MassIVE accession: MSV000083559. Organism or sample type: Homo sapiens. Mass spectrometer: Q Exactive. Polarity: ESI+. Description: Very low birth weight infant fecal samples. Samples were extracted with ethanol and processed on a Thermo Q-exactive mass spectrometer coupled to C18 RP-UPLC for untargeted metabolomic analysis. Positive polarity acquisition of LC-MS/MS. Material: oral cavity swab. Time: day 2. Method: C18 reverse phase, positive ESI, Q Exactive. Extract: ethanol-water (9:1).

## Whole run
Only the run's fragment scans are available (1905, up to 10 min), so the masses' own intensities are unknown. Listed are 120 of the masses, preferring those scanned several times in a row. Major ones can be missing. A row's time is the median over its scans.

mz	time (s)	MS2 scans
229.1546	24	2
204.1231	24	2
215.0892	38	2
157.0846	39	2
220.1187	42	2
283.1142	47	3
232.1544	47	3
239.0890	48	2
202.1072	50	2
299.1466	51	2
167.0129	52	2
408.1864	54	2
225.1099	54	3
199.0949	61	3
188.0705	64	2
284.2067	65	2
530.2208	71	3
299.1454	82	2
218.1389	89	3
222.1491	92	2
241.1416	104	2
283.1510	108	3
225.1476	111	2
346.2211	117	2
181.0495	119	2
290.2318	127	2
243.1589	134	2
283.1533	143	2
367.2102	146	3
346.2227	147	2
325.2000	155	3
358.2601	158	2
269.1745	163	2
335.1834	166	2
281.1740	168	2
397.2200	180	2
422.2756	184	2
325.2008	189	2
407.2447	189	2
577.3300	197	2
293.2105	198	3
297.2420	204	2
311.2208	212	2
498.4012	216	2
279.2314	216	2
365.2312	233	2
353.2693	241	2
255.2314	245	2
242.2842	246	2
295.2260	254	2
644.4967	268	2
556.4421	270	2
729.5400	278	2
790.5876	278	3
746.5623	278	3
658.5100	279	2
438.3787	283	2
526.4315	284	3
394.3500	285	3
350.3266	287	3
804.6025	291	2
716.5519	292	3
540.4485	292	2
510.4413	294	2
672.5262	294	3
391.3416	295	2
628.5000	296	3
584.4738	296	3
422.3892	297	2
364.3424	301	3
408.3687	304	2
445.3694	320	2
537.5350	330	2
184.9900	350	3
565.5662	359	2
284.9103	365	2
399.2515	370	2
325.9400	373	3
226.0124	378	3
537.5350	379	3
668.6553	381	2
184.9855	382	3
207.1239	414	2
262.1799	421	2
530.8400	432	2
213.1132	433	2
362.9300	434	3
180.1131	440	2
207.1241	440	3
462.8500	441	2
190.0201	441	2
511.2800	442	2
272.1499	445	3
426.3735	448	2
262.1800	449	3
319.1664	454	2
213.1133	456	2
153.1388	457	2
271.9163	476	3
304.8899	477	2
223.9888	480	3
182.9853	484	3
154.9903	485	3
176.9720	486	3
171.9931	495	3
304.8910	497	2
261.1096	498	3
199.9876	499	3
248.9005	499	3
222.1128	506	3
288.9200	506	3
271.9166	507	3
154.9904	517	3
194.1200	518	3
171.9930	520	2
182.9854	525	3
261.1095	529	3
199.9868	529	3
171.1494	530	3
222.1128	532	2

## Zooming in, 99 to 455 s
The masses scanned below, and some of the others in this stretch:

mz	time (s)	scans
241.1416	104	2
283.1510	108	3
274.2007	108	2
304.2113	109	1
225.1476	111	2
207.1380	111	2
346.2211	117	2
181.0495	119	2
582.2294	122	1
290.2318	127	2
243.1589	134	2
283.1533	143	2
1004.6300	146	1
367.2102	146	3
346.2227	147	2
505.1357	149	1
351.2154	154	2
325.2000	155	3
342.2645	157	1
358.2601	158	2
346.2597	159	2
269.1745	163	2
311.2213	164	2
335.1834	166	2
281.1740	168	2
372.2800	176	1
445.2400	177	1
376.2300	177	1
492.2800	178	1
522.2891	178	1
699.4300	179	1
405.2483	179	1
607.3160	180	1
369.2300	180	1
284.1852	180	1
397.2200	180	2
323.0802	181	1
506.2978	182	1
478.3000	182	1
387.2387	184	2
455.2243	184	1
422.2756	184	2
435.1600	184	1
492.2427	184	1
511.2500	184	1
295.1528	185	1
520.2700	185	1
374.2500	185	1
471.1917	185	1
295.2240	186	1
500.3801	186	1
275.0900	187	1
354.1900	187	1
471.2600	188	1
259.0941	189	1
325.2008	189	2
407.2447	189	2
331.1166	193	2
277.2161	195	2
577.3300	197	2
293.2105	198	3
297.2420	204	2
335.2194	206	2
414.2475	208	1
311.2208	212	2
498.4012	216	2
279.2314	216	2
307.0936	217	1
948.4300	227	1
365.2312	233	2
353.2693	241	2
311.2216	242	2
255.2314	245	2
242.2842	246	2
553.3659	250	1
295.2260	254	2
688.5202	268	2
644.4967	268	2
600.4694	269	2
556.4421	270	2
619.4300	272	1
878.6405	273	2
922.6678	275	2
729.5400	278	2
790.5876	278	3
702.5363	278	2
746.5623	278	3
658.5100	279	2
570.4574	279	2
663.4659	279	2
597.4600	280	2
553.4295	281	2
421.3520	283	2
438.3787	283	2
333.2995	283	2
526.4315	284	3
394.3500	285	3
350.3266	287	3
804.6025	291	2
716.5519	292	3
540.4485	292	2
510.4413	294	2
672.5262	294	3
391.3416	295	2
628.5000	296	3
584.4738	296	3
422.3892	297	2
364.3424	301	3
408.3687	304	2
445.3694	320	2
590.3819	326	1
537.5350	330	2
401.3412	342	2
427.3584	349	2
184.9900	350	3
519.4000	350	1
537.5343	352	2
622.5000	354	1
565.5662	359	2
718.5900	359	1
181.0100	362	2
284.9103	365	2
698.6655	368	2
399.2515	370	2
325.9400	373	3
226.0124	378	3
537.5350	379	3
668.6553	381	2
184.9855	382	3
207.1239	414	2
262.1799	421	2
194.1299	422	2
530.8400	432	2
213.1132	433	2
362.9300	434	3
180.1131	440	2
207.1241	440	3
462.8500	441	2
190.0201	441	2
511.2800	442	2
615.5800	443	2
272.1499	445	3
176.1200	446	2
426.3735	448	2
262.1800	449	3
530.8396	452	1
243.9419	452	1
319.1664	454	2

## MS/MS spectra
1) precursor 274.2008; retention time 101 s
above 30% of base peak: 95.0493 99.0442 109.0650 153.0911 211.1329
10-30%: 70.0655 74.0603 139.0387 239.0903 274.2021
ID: Ion formula C14H28NO4+; adduct and structure open. A better scan would help confirm this.
Fragment ions: 274.2021: C14H28NO4+ precursor | 211.1329: C12H19O3+ | 139.0387: C7H7O3+ | 109.0650: C7H9O+ | 99.0442: C5H7O2+ (C9H21NO2 lost) | 95.0493: C6H7O+

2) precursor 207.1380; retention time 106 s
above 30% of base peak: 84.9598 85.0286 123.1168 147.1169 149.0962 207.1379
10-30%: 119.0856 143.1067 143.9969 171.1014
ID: C13H19O2+; most likely C13H18O2 as [M+H]+. No structure assigned.
Fragment ions: 207.1379: C13H19O2+ precursor | 149.0962: C10H13O+ (C3H6O lost) | 147.1169: C11H15+ (C2H4O2 lost) | 143.1067: C8H15O2+ (C5H4 lost) | 123.1168: C9H15+ (C4H4O2 lost) | 119.0856: C9H11+ (C4H8O2 lost) | 85.0286: C4H5O2+ (C9H14 lost)

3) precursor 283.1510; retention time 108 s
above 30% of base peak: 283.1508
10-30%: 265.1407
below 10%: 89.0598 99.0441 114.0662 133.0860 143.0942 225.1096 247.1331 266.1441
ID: C13H24NaO5+; most likely C13H24O5 as [M+Na]+. No structure assigned. A better scan would help confirm this.
Fragment ions: 283.1508: C13H24NaO5+ precursor | 265.1407: C13H22NaO4+ (H2O lost) | 225.1096: C10H18NaO4+ (C3H6O lost) | 133.0860: C6H13O3+ (C7H11NaO2 lost) | 99.0441: C5H7O2+ (C8H17NaO3 lost) | 89.0598: C4H9O2+ (C9H15NaO3 lost)

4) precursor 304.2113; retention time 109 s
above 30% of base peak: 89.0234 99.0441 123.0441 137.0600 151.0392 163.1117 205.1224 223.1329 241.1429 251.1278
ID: Tentative composition C15H30NO5+. Another ion of the same compound would help confirm this.
Fragment ions: 241.1429: C13H21O4+ | 223.1329: C13H19O3+ | 205.1224: C13H17O2+ | 163.1117: C11H15O+ | 151.0392: C8H7O3+ | 137.0600: C8H9O2+ | 123.0441: C7H7O2+ | 99.0441: C5H7O2+ | 89.0234: C3H5O3+

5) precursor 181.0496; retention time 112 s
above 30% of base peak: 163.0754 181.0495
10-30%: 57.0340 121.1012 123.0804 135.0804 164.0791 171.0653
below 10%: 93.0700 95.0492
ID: Ion formula C9H9O4+; adduct and structure open. Possibly formed in the source. Some main peaks are unassigned, so the spectrum may be mixed.

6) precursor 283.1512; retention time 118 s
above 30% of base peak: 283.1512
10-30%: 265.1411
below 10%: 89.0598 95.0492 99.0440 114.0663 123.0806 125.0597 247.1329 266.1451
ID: C13H24NaO5+; most likely C13H24O5 as [M+Na]+. No structure assigned. A better scan would help confirm this.
Fragment ions: 283.1512: C13H24NaO5+ precursor | 265.1411: C13H22NaO4+ (H2O lost) | 125.0597: C7H9O2+ | 123.0806: C8H11O+ | 99.0440: C5H7O2+ (C8H17NaO3 lost) | 95.0492: C6H7O+ | 89.0598: C4H9O2+ (C9H15NaO3 lost)

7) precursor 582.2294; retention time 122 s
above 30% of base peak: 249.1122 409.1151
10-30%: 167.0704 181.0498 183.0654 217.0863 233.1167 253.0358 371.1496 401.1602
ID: Candidate ion formulas, none certain: C24H41NO13P+, score 0.09. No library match.

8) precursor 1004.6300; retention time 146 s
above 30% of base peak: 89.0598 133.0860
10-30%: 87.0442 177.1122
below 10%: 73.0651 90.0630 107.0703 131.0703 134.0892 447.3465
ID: Low-mass fragments fit 89.0598 C4H9O2+, 87.0442 C4H7O2+. Often a marker: 89.0598 (polyethylene glycol unit); isomers are possible. No formula scored well. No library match.

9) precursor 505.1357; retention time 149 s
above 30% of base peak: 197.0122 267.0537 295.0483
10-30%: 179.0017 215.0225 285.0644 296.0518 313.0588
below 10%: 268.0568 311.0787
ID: Candidate ion formulas, none certain: C21H29O12S+, score 0.12. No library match.

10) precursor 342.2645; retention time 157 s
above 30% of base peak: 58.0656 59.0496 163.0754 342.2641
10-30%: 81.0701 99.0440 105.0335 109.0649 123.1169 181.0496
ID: Tentative composition C19H36NO4+.
Fragment ions: 342.2641: C19H36NO4+ precursor | 163.0754: C10H11O2+ | 123.1169: C9H15+ | 109.0649: C7H9O+ | 105.0335: C7H5O+ | 99.0440: C5H7O2+ | 81.0701: C6H9+ | 59.0496: C3H7O+ | 58.0656: C3H8N+

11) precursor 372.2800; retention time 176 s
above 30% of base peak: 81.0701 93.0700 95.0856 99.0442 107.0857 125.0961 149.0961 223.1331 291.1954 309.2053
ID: Low-mass fragments fit 107.0857 C8H11+, 95.0856 C7H11+, 93.0700 C7H9+, 81.0701 C6H9+. No formula scored well. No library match.

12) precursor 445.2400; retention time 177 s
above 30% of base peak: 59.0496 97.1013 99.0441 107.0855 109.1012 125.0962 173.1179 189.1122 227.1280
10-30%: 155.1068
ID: Tentative composition C22H37O9+. A better scan would help confirm this.
Fragment ions: 227.1280: C12H19O4+ | 189.1122: C9H17O4+ | 173.1179: C9H17O3+ | 155.1068: C9H15O2+ | 125.0962: C8H13O+ | 109.1012: C8H13+ | 107.0855: C8H11+ | 99.0441: C5H7O2+ | 97.1013: C7H13+ | 59.0496: C3H7O+

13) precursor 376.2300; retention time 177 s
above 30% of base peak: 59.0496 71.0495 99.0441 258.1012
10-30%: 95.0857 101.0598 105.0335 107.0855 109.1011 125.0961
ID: Low-mass fragments fit 109.1011 C8H13+, 107.0855 C8H11+, 95.0857 C7H11+, 71.0495 C4H7O+, 59.0496 C3H7O+. No formula scored well. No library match.

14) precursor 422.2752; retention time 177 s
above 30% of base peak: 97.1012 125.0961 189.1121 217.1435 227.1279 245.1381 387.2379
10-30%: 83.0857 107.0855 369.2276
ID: Tentative composition C20H40NO8+.
Fragment ions: 387.2379: C20H35O7+ (H2O + NH3 lost) | 369.2276: C20H33O6+ (2 H2O + NH3 lost) | 245.1381: C12H21O5+ (C8H19NO3 lost) | 227.1279: C12H19O4+ | 217.1435: C11H21O4+ | 189.1121: C9H17O4+ | 125.0961: C8H13O+ | 107.0855: C8H11+ | 97.1012: C7H13+ | 83.0857: C6H11+

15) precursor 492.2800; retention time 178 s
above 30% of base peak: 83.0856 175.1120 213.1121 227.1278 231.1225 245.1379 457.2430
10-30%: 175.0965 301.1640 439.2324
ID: Tentative composition C23H42NO10+.
Fragment ions: 457.2430: C23H37O9+ (H2O + NH3 lost) | 439.2324: C23H35O8+ (2 H2O + NH3 lost) | 301.1640: C15H25O6+ (C8H17NO4 lost) | 245.1379: C12H21O5+ | 231.1225: C11H19O5+ | 227.1278: C12H19O4+ | 213.1121: C11H17O4+ | 175.1120: C12H15O+ | 175.0965: C8H15O4+ | 83.0856: C6H11+

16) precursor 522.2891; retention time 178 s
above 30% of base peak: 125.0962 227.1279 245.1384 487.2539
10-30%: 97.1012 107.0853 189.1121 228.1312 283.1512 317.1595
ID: Tentative composition C24H44NO11+.
Fragment ions: 487.2539: C24H39O10+ (H2O + NH3 lost) | 317.1595: C15H25O7+ | 245.1384: C12H21O5+ | 227.1279: C12H19O4+ | 189.1121: C9H17O4+ | 125.0962: C8H13O+ | 107.0853: C8H11+ | 97.1012: C7H13+

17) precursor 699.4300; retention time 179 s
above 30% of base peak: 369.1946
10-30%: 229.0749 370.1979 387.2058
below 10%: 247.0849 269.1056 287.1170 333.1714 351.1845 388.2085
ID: Tentative composition C37H63O12+. A better scan would help confirm this. Some main peaks are unassigned, so the spectrum may be mixed.

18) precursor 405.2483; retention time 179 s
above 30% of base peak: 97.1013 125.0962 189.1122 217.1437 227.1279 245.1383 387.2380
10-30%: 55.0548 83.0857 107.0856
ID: Tentative composition C20H37O8+.
Fragment ions: 387.2380: C20H35O7+ (H2O lost) | 245.1383: C12H21O5+ (C8H16O3 lost) | 227.1279: C12H19O4+ (C8H18O4 lost) | 217.1437: C11H21O4+ (C9H16O4 lost) | 189.1122: C9H17O4+ | 125.0962: C8H13O+ | 107.0856: C8H11+ | 97.1013: C7H13+ | 83.0857: C6H11+ | 55.0548: C4H7+

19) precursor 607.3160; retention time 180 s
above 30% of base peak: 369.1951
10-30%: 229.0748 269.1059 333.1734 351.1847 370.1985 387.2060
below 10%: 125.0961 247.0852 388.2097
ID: Candidate ion formulas, none certain: C29H53O9P2+, score 0.19. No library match.

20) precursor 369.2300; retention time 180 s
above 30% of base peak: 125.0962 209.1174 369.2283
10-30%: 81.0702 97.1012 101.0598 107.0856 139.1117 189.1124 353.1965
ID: Low-mass fragments fit 107.0856 C8H11+, 97.1012 C7H13+, 81.0702 C6H9+. No formula scored well. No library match.

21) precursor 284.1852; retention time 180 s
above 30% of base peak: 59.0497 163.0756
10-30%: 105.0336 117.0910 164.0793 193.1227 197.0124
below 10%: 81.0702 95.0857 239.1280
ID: C15H26NO4+; most likely C15H22O4 as [M+NH4]+. No structure assigned. Some main peaks are unassigned, so the spectrum may be mixed.

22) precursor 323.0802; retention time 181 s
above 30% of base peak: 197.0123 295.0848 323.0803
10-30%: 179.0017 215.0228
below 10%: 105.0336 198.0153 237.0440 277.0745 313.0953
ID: Reads as metal adduct ion. A better scan would help confirm this.

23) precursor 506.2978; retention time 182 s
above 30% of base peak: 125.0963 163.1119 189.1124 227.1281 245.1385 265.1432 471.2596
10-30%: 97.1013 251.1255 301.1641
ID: Tentative composition C24H44NO10+.
Fragment ions: 471.2596: C24H39O9+ (H2O + NH3 lost) | 301.1641: C15H25O6+ | 265.1432: C15H21O4+ | 245.1385: C12H21O5+ | 227.1281: C12H19O4+ | 189.1124: C9H17O4+ | 163.1119: C11H15O+ | 125.0963: C8H13O+ | 97.1013: C7H13+

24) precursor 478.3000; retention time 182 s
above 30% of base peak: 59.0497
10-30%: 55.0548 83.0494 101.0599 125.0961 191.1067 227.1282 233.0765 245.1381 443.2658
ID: C23H44NO9+; most likely C23H40O9 as [M+NH4]+. No structure assigned.
Fragment ions: 443.2658: C23H39O8+ (H2O + NH3 lost) | 245.1381: C12H21O5+ | 227.1282: C12H19O4+ | 191.1067: C12H15O2+ | 125.0961: C8H13O+ | 101.0599: C5H9O2+ | 83.0494: C5H7O+ | 59.0497: C3H7O+ | 55.0548: C4H7+

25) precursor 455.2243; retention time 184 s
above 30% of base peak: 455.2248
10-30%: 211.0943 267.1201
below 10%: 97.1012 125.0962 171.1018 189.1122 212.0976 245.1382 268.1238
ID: Tentative composition C21H36NaO9+.
Fragment ions: 455.2248: C21H36NaO9+ precursor | 267.1201: C12H20NaO5+ (C9H16O4 lost) | 245.1382: C12H21O5+ | 211.0943: C9H16NaO4+ | 189.1122: C9H17O4+ | 171.1018: C9H15O3+ | 125.0962: C8H13O+ | 97.1012: C7H13+

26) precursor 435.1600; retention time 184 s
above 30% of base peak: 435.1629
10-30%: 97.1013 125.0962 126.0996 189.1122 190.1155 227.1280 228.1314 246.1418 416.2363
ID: Low-mass fragments fit 97.1013 C7H13+. No formula scored well. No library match.

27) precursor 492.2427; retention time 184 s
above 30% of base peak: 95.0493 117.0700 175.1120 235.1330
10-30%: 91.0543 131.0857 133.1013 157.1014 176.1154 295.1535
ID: C22H38NO11+; most likely C22H34O11 as [M+NH4]+. No structure assigned.
Fragment ions: 295.1535: C16H23O5+ (C6H15NO6 lost) | 235.1330: C14H19O3+ | 175.1120: C12H15O+ | 157.1014: C12H13+ | 133.1013: C10H13+ | 131.0857: C10H11+ | 117.0700: C9H9+ | 95.0493: C6H7O+ | 91.0543: C7H7+

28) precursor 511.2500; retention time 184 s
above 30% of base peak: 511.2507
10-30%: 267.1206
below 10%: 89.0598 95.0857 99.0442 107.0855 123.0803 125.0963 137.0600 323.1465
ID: Tentative composition C24H40NaO10+.
Fragment ions: 511.2507: C24H40NaO10+ precursor | 323.1465: C15H24NaO6+ (C9H16O4 lost) | 267.1206: C12H20NaO5+ | 137.0600: C8H9O2+ | 125.0963: C8H13O+ | 123.0803: C8H11O+ | 107.0855: C8H11+ | 99.0442: C5H7O2+ | 95.0857: C7H11+ | 89.0598: C4H9O2+

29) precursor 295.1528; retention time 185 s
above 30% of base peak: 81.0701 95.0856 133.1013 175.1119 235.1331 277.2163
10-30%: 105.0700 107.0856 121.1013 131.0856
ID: Tentative composition C14H24NaO5+. Another ion of the same compound would help confirm this.
Fragment ions: 235.1331: C14H19O3+ | 175.1119: C12H15O+ | 133.1013: C10H13+ | 131.0856: C10H11+ | 121.1013: C9H13+ (C5H11NaO5 lost) | 107.0856: C8H11+ (C6H13NaO5 lost) | 105.0700: C8H9+ | 95.0856: C7H11+ | 81.0701: C6H9+

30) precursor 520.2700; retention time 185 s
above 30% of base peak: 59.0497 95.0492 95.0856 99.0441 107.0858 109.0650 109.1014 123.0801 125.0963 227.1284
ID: Low-mass fragments fit 109.1014 C8H13+, 107.0858 C8H11+, 95.0856 C7H11+, 59.0497 C3H7O+. Candidate ion formulas, none certain: C31H38NO6+, score 0.28. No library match.

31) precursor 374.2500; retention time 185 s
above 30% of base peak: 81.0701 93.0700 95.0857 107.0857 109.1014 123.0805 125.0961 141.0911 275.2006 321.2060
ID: Tentative composition C23H36NOS+. A better scan would help confirm this.
Fragment ions: 125.0961: C8H13O+ | 123.0805: C8H11O+ | 109.1014: C8H13+ | 107.0857: C8H11+ | 95.0857: C7H11+ | 93.0700: C7H9+ | 81.0701: C6H9+

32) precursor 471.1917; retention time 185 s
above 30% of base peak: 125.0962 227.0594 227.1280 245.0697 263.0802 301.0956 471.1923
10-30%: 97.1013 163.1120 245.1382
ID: Low-mass fragments fit 97.1013 C7H13+. No formula scored well. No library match.

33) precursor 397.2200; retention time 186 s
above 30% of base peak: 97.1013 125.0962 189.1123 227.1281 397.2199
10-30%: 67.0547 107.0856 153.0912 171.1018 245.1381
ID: Tentative composition C19H34NaO7+. The call may need more than this one scan.
Fragment ions: 397.2199: C19H34NaO7+ precursor | 245.1381: C12H21O5+ (C7H13NaO2 lost) | 227.1281: C12H19O4+ (C7H15NaO3 lost) | 189.1123: C9H17O4+ | 171.1018: C9H15O3+ | 153.0912: C9H13O2+ | 125.0962: C8H13O+ | 107.0856: C8H11+ | 97.1013: C7H13+ | 67.0547: C5H7+

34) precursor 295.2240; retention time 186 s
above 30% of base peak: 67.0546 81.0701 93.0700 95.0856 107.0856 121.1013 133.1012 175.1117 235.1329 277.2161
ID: Low-mass fragments fit 95.0856 C7H11+, 93.0700 C7H9+, 81.0701 C6H9+, 67.0546 C5H7+. No formula scored well. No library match.

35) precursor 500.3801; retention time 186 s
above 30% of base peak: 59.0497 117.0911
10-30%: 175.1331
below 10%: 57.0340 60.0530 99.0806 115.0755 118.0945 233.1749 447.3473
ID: Likely PPG (8), CC(O)COC(C)COC(C)COC(C)COC(C)COC(C)COC(C)COC(C)CO (C24H50O9, [M+NH4]+). Likely class: Organooxygen compounds.
Fragment ions: 233.1749: C12H25O4+ | 175.1331: C9H19O3+ | 117.0911: C6H13O2+ | 59.0497: C3H7O+ | 57.0340: C3H5O+
Chance of each structure for C24H50O9 [M+NH4]+: PPG (8), CC(O)COC(C)COC(C)COC(C)COC(C)COC(C)COC(C)COC(C)CO, p=72% | CC(O)COC(C)COC(C)COC(C)COCC(C)OCC(C)OCC(C)OCC(C)O, p=6% | none of these, p=22%

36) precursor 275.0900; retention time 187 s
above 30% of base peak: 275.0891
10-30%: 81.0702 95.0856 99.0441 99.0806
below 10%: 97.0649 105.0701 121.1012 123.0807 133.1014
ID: C13H16NaO5+; most likely C13H16O5 as [M+Na]+. No structure assigned.
Fragment ions: 275.0891: C13H16NaO5+ precursor | 133.1014: C10H13+ (C3H3NaO5 lost) | 123.0807: C8H11O+ (C5H5NaO4 lost) | 121.1012: C9H13+ (C4H3NaO5 lost) | 105.0701: C8H9+ (C5H7NaO5 lost) | 99.0806: C6H11O+ (C7H5NaO4 lost) | 99.0441: C5H7O2+ (C8H9NaO3 lost) | 97.0649: C6H9O+ (C7H7NaO4 lost) | 95.0856: C7H11+ (C6H5NaO5 lost) | 81.0702: C6H9+ (C7H7NaO5 lost)

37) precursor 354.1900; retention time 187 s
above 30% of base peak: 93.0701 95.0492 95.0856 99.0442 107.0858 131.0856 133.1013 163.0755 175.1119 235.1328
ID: Tentative composition C18H28NO6+. A better scan would help confirm this.
Fragment ions: 235.1328: C14H19O3+ (C4H9NO3 lost) | 175.1119: C12H15O+ (C6H13NO5 lost) | 163.0755: C10H11O2+ (C8H17NO4 lost) | 133.1013: C10H13+ | 131.0856: C10H11+ | 107.0858: C8H11+ | 99.0442: C5H7O2+ | 95.0856: C7H11+ | 95.0492: C6H7O+ | 93.0701: C7H9+

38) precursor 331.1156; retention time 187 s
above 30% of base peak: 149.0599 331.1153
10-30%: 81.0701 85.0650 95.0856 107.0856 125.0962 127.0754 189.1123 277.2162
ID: Low-mass fragments fit 107.0856 C8H11+, 95.0856 C7H11+, 81.0701 C6H9+. Candidate ion formulas, none certain: C11H24O9P+, score 0.23; C18H19O6+, score 0.09. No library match.

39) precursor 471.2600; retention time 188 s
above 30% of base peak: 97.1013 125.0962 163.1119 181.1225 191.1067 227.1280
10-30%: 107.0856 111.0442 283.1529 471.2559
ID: Tentative composition C24H39O9+.
Fragment ions: 471.2559: C24H39O9+ precursor | 283.1529: C15H23O5+ (C9H16O4 lost) | 227.1280: C12H19O4+ | 191.1067: C12H15O2+ | 181.1225: C11H17O2+ | 163.1119: C11H15O+ | 125.0962: C8H13O+ | 111.0442: C6H7O2+ | 107.0856: C8H11+ | 97.1013: C7H13+

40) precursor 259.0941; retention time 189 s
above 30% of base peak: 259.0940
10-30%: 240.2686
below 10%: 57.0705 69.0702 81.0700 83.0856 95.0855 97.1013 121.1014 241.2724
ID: C13H16NaO4+; most likely C13H16O4 as [M+Na]+. No structure assigned.
Fragment ions: 259.0940: C13H16NaO4+ precursor | 121.1014: C9H13+ (C4H3NaO4 lost) | 97.1013: C7H13+ (C6H3NaO4 lost) | 95.0855: C7H11+ (C6H5NaO4 lost) | 83.0856: C6H11+ (C7H5NaO4 lost) | 81.0700: C6H9+ (C7H7NaO4 lost) | 69.0702: C5H9+ (C8H7NaO4 lost) | 57.0705: C4H9+

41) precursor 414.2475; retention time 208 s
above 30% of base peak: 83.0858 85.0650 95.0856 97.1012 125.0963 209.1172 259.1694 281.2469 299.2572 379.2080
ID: Low-mass fragments fit 97.1012 C7H13+, 95.0856 C7H11+, 83.0858 C6H11+. Candidate ion formulas, none certain: C21H36NO7+, score 0.23. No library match.

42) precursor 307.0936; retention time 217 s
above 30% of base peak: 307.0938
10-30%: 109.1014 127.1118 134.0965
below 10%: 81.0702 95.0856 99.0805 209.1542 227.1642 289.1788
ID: Tentative composition C17H16NaO4+. A better scan would help confirm this.

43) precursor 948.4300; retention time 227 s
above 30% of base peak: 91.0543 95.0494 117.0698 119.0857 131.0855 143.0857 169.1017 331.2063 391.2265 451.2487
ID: Low-mass fragments fit 169.1017 C13H13+, 143.0857 C11H11+, 131.0855 C10H11+, 119.0857 C9H11+, 117.0698 C9H9+, 91.0543 C7H7+. Often a marker: 91.0543 (benzyl or tropylium); isomers are possible. No formula scored well. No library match.

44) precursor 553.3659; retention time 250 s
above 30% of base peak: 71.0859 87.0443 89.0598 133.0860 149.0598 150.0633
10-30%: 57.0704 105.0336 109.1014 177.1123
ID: Low-mass fragments fit 109.1014 C8H13+, 89.0598 C4H9O2+, 87.0443 C4H7O2+, 71.0859 C5H11+, 57.0704 C4H9+. Often a marker: 89.0598 (polyethylene glycol unit); isomers are possible. No formula scored well. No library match.

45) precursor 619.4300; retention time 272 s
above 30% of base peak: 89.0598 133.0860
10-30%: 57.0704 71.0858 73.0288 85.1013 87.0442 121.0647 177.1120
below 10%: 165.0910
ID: Low-mass fragments fit 89.0598 C4H9O2+, 87.0442 C4H7O2+, 85.1013 C6H13+, 73.0288 C3H5O2+, 71.0858 C5H11+, 57.0704 C4H9+. Often a marker: 89.0598 (polyethylene glycol unit); isomers are possible. No formula scored well. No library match.

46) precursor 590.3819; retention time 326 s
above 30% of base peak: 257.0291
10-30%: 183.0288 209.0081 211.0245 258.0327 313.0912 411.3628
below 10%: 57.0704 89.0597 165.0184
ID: Low-mass fragments fit 89.0597 C4H9O2+, 57.0704 C4H9+. Candidate ion formulas, none certain: C30H57NO8P+, score 0.32. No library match.

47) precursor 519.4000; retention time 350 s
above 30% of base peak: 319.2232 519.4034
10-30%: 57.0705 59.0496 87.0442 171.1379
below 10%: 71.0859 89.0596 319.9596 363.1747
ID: Low-mass fragments fit 89.0596 C4H9O2+, 87.0442 C4H7O2+, 71.0859 C5H11+, 59.0496 C3H7O+, 57.0705 C4H9+. Often a marker: 89.0596 (polyethylene glycol unit); isomers are possible. Candidate ion formulas, none certain: C27H55N2O7+, score 0.28. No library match.

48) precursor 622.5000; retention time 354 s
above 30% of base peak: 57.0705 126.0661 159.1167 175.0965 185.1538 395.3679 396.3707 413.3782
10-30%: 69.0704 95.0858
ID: Low-mass fragments fit 159.1167 C12H15+, 95.0858 C7H11+, 69.0704 C5H9+, 57.0705 C4H9+. No formula scored well. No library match.

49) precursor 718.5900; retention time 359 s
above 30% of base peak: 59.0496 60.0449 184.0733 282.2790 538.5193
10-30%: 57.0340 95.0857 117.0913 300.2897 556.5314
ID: Low-mass fragments fit 117.0913 C6H13O2+, 95.0857 C7H11+, 60.0449 C2H6NO+, 59.0496 C3H7O+, 57.0340 C3H5O+. Candidate ion formulas, none certain: C44H81NO4P+, score 0.14. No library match.

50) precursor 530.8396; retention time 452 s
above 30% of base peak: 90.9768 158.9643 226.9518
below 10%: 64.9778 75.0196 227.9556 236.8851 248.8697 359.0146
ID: Likely salt cluster ion: C5H9O12Cl2Na7K+.

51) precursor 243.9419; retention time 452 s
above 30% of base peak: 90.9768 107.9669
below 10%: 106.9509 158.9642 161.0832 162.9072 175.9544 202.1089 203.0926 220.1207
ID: Reads as inorganic or metal-containing ion.

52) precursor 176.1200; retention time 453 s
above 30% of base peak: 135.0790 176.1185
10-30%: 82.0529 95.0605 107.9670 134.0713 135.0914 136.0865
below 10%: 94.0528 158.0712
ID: Tentative composition C10H14N3+.
Fragment ions: 176.1185: C10H14N3+ precursor | 136.0865: C7H10N3+ (C3H4 lost) | 135.0914: C8H11N2+ (C2H3N lost) | 135.0790: C7H9N3+• | 134.0713: C7H8N3+ (C3H6 lost) | 95.0605: C5H7N2+ (C5H7N lost) | 94.0528: C5H6N2+•

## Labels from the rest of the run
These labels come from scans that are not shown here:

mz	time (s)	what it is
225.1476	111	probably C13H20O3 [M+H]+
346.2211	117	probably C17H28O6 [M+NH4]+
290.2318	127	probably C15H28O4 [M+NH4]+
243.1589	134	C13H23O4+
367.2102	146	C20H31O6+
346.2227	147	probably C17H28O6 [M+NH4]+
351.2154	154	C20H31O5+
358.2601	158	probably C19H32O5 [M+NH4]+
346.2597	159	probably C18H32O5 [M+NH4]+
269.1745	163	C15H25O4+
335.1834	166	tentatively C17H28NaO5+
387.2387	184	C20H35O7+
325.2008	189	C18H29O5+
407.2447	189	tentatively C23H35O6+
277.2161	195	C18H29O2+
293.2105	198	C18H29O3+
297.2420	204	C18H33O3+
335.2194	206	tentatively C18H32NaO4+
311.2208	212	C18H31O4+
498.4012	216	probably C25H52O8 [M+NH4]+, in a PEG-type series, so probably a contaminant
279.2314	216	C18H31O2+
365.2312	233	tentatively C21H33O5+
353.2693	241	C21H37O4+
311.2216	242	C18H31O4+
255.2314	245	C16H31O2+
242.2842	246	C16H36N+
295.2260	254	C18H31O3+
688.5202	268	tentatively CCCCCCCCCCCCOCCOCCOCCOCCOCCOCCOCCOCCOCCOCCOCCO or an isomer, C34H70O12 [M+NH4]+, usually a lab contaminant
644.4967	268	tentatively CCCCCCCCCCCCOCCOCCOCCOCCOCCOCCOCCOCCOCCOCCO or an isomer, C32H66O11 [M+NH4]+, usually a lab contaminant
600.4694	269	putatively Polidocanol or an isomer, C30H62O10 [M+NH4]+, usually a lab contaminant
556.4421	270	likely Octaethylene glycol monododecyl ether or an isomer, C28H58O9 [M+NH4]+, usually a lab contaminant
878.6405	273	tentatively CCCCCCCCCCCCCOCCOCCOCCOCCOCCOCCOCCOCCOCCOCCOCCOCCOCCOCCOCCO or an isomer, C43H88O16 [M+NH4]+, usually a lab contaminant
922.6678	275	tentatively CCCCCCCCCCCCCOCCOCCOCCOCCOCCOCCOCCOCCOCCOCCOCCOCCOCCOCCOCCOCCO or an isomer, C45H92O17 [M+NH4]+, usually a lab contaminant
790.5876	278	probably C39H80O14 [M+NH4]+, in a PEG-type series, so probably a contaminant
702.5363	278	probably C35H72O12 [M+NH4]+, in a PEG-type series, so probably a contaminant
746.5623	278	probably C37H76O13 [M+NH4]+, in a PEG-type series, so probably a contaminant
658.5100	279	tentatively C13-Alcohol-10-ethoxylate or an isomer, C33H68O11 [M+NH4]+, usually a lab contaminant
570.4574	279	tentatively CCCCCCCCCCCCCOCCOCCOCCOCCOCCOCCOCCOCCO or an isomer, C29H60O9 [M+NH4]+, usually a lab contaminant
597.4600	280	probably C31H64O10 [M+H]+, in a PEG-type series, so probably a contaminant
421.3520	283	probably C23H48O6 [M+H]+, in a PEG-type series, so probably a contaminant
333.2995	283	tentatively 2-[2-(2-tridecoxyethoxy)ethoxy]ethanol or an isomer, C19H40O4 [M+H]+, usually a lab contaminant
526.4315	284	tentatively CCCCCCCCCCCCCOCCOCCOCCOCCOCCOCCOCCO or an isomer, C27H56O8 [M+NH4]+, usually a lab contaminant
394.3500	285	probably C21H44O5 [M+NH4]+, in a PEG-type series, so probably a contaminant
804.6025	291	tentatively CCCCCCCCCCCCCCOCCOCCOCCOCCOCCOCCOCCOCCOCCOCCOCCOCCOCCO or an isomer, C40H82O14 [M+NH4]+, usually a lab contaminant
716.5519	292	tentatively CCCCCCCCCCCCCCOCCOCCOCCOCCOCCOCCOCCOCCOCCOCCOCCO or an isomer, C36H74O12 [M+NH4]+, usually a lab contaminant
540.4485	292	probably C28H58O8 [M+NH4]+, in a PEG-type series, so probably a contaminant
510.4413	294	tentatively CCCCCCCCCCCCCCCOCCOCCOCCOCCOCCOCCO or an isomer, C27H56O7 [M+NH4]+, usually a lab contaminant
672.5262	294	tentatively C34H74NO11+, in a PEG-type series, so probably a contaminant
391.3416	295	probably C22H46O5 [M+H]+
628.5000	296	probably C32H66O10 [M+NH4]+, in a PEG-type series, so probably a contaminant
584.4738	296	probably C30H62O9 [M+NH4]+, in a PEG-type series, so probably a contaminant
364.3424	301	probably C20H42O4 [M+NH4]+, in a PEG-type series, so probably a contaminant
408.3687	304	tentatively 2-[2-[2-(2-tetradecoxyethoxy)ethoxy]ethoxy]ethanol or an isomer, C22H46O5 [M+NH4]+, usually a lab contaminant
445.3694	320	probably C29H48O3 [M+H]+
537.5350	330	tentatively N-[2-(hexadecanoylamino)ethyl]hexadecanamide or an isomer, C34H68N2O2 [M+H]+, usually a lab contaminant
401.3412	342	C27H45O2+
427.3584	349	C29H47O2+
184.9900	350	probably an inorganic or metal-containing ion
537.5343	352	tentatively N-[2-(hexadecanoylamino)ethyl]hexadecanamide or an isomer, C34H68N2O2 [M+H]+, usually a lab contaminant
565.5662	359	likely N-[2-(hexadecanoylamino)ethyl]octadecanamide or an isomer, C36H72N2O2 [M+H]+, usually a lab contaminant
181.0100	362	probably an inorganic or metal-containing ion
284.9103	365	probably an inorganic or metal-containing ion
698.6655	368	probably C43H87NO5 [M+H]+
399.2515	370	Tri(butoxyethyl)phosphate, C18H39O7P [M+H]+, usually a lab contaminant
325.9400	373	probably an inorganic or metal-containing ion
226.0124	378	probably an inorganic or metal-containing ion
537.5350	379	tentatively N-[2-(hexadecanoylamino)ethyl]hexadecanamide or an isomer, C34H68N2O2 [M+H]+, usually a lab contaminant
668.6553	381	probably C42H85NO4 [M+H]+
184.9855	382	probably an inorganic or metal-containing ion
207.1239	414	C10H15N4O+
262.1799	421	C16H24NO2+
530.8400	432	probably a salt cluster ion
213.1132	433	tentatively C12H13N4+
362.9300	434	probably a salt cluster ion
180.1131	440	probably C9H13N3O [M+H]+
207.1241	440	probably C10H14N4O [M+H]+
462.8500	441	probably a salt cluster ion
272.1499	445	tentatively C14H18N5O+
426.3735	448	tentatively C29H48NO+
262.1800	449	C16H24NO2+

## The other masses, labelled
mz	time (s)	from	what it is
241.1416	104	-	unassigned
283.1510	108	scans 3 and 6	probably C13H24O5 [M+Na]+
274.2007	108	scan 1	probably C14H28NO4+
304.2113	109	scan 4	tentatively C15H30NO5+
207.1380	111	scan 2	probably C13H18O2 [M+H]+
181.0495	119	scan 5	probably C9H9O4+ (the spectrum may be mixed)
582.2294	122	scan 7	unassigned
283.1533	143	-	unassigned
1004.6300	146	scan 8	unassigned
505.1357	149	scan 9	unassigned
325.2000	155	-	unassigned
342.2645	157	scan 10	tentatively C19H36NO4+
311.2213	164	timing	probably [M+H-H2O]+ of the molecule that gives 346.2597 (C18H32O5)
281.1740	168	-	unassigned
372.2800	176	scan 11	unassigned
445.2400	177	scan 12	tentatively C22H37O9+
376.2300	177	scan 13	unassigned
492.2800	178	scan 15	tentatively C23H42NO10+
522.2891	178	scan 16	tentatively C24H44NO11+
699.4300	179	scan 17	tentatively C37H63O12+ (the spectrum may be mixed)
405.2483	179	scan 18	tentatively C20H37O8+
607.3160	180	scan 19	unassigned
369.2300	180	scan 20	unassigned
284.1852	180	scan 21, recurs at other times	probably C15H22O4 [M+NH4]+ (the spectrum may be mixed) (perhaps background, or a peak's tail)
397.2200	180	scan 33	tentatively C19H34NaO7+
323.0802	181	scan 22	probably a metal adduct ion
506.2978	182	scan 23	tentatively C24H44NO10+
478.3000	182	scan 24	probably C23H40O9 [M+NH4]+
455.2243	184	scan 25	tentatively C21H36NaO9+
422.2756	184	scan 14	tentatively C20H40NO8+
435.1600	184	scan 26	unassigned
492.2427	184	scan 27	probably C22H34O11 [M+NH4]+
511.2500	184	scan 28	tentatively C24H40NaO10+
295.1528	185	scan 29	tentatively C14H24NaO5+
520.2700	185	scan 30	unassigned
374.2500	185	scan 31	tentatively C23H36NOS+
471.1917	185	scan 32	unassigned
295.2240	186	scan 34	unassigned
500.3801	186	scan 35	likely PPG (8), C24H50O9 [M+NH4]+, usually a lab contaminant
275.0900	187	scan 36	probably C13H16O5 [M+Na]+
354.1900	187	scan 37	tentatively C18H28NO6+
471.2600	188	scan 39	tentatively C24H39O9+
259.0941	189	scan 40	probably C13H16O4 [M+Na]+
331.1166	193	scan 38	unassigned
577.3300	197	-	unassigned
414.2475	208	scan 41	unassigned
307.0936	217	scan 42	tentatively C17H16NaO4+
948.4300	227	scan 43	unassigned
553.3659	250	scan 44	unassigned
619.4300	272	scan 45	unassigned
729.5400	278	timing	probably [M+H]+ of the molecule that gives 746.5623 (C37H76O13), in a PEG-type series, so probably a contaminant
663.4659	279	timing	probably [M+Na]+ of the molecule that gives 658.5100 (tentatively C13-Alcohol-10-ethoxylate or an isomer), usually a lab contaminant
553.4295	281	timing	probably [M+H]+ of the molecule that gives 570.4574 (tentatively CCCCCCCCCCCCCOCCOCCOCCOCCOCCOCCOCCOCCO or an isomer), usually a lab contaminant
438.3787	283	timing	probably [M+NH4]+ of the molecule that gives 421.3520 (C23H48O6), in a PEG-type series, so probably a contaminant
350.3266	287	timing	probably [M+NH4]+ of the molecule that gives 333.2995 (tentatively 2-[2-(2-tridecoxyethoxy)ethoxy]ethanol or an isomer), usually a lab contaminant
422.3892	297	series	probably a PEG-type polymer or detergent, one of a series with steps of C2H4O
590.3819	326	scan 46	unassigned
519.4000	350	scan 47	unassigned
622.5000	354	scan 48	unassigned
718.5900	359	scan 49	unassigned
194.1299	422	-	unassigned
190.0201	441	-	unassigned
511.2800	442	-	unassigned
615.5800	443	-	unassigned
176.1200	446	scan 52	tentatively C10H14N3+
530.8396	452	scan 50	probably a salt cluster ion
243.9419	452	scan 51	probably an inorganic or metal-containing ion
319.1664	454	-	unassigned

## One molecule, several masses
- At 159 s, 2 masses probably come from one molecule, C18H32O5: 346.2597 [M+NH4]+ and 311.2213 [M+H-H2O]+.
- At 278 s, 2 masses probably come from one molecule, C37H76O13, in a PEG-type series, so probably a contaminant: 746.5623 [M+NH4]+ and 729.5400 [M+H]+.
- At 279 s, 2 masses probably come from one molecule, tentatively C13-Alcohol-10-ethoxylate or an isomer (C33H68O11), usually a lab contaminant: 658.5100 [M+NH4]+ and 663.4659 [M+Na]+.
- At 279 s, 2 masses probably come from one molecule, tentatively CCCCCCCCCCCCCOCCOCCOCCOCCOCCOCCOCCOCCO or an isomer (C29H60O9), usually a lab contaminant: 570.4574 [M+NH4]+ and 553.4295 [M+H]+.
- At 283 s, 2 masses probably come from one molecule, C23H48O6, in a PEG-type series, so probably a contaminant: 421.3520 [M+H]+ and 438.3787 [M+NH4]+.
- At 283 s, 2 masses probably come from one molecule, tentatively 2-[2-(2-tridecoxyethoxy)ethoxy]ethanol or an isomer (C19H40O4), usually a lab contaminant: 333.2995 [M+H]+ and 350.3266 [M+NH4]+.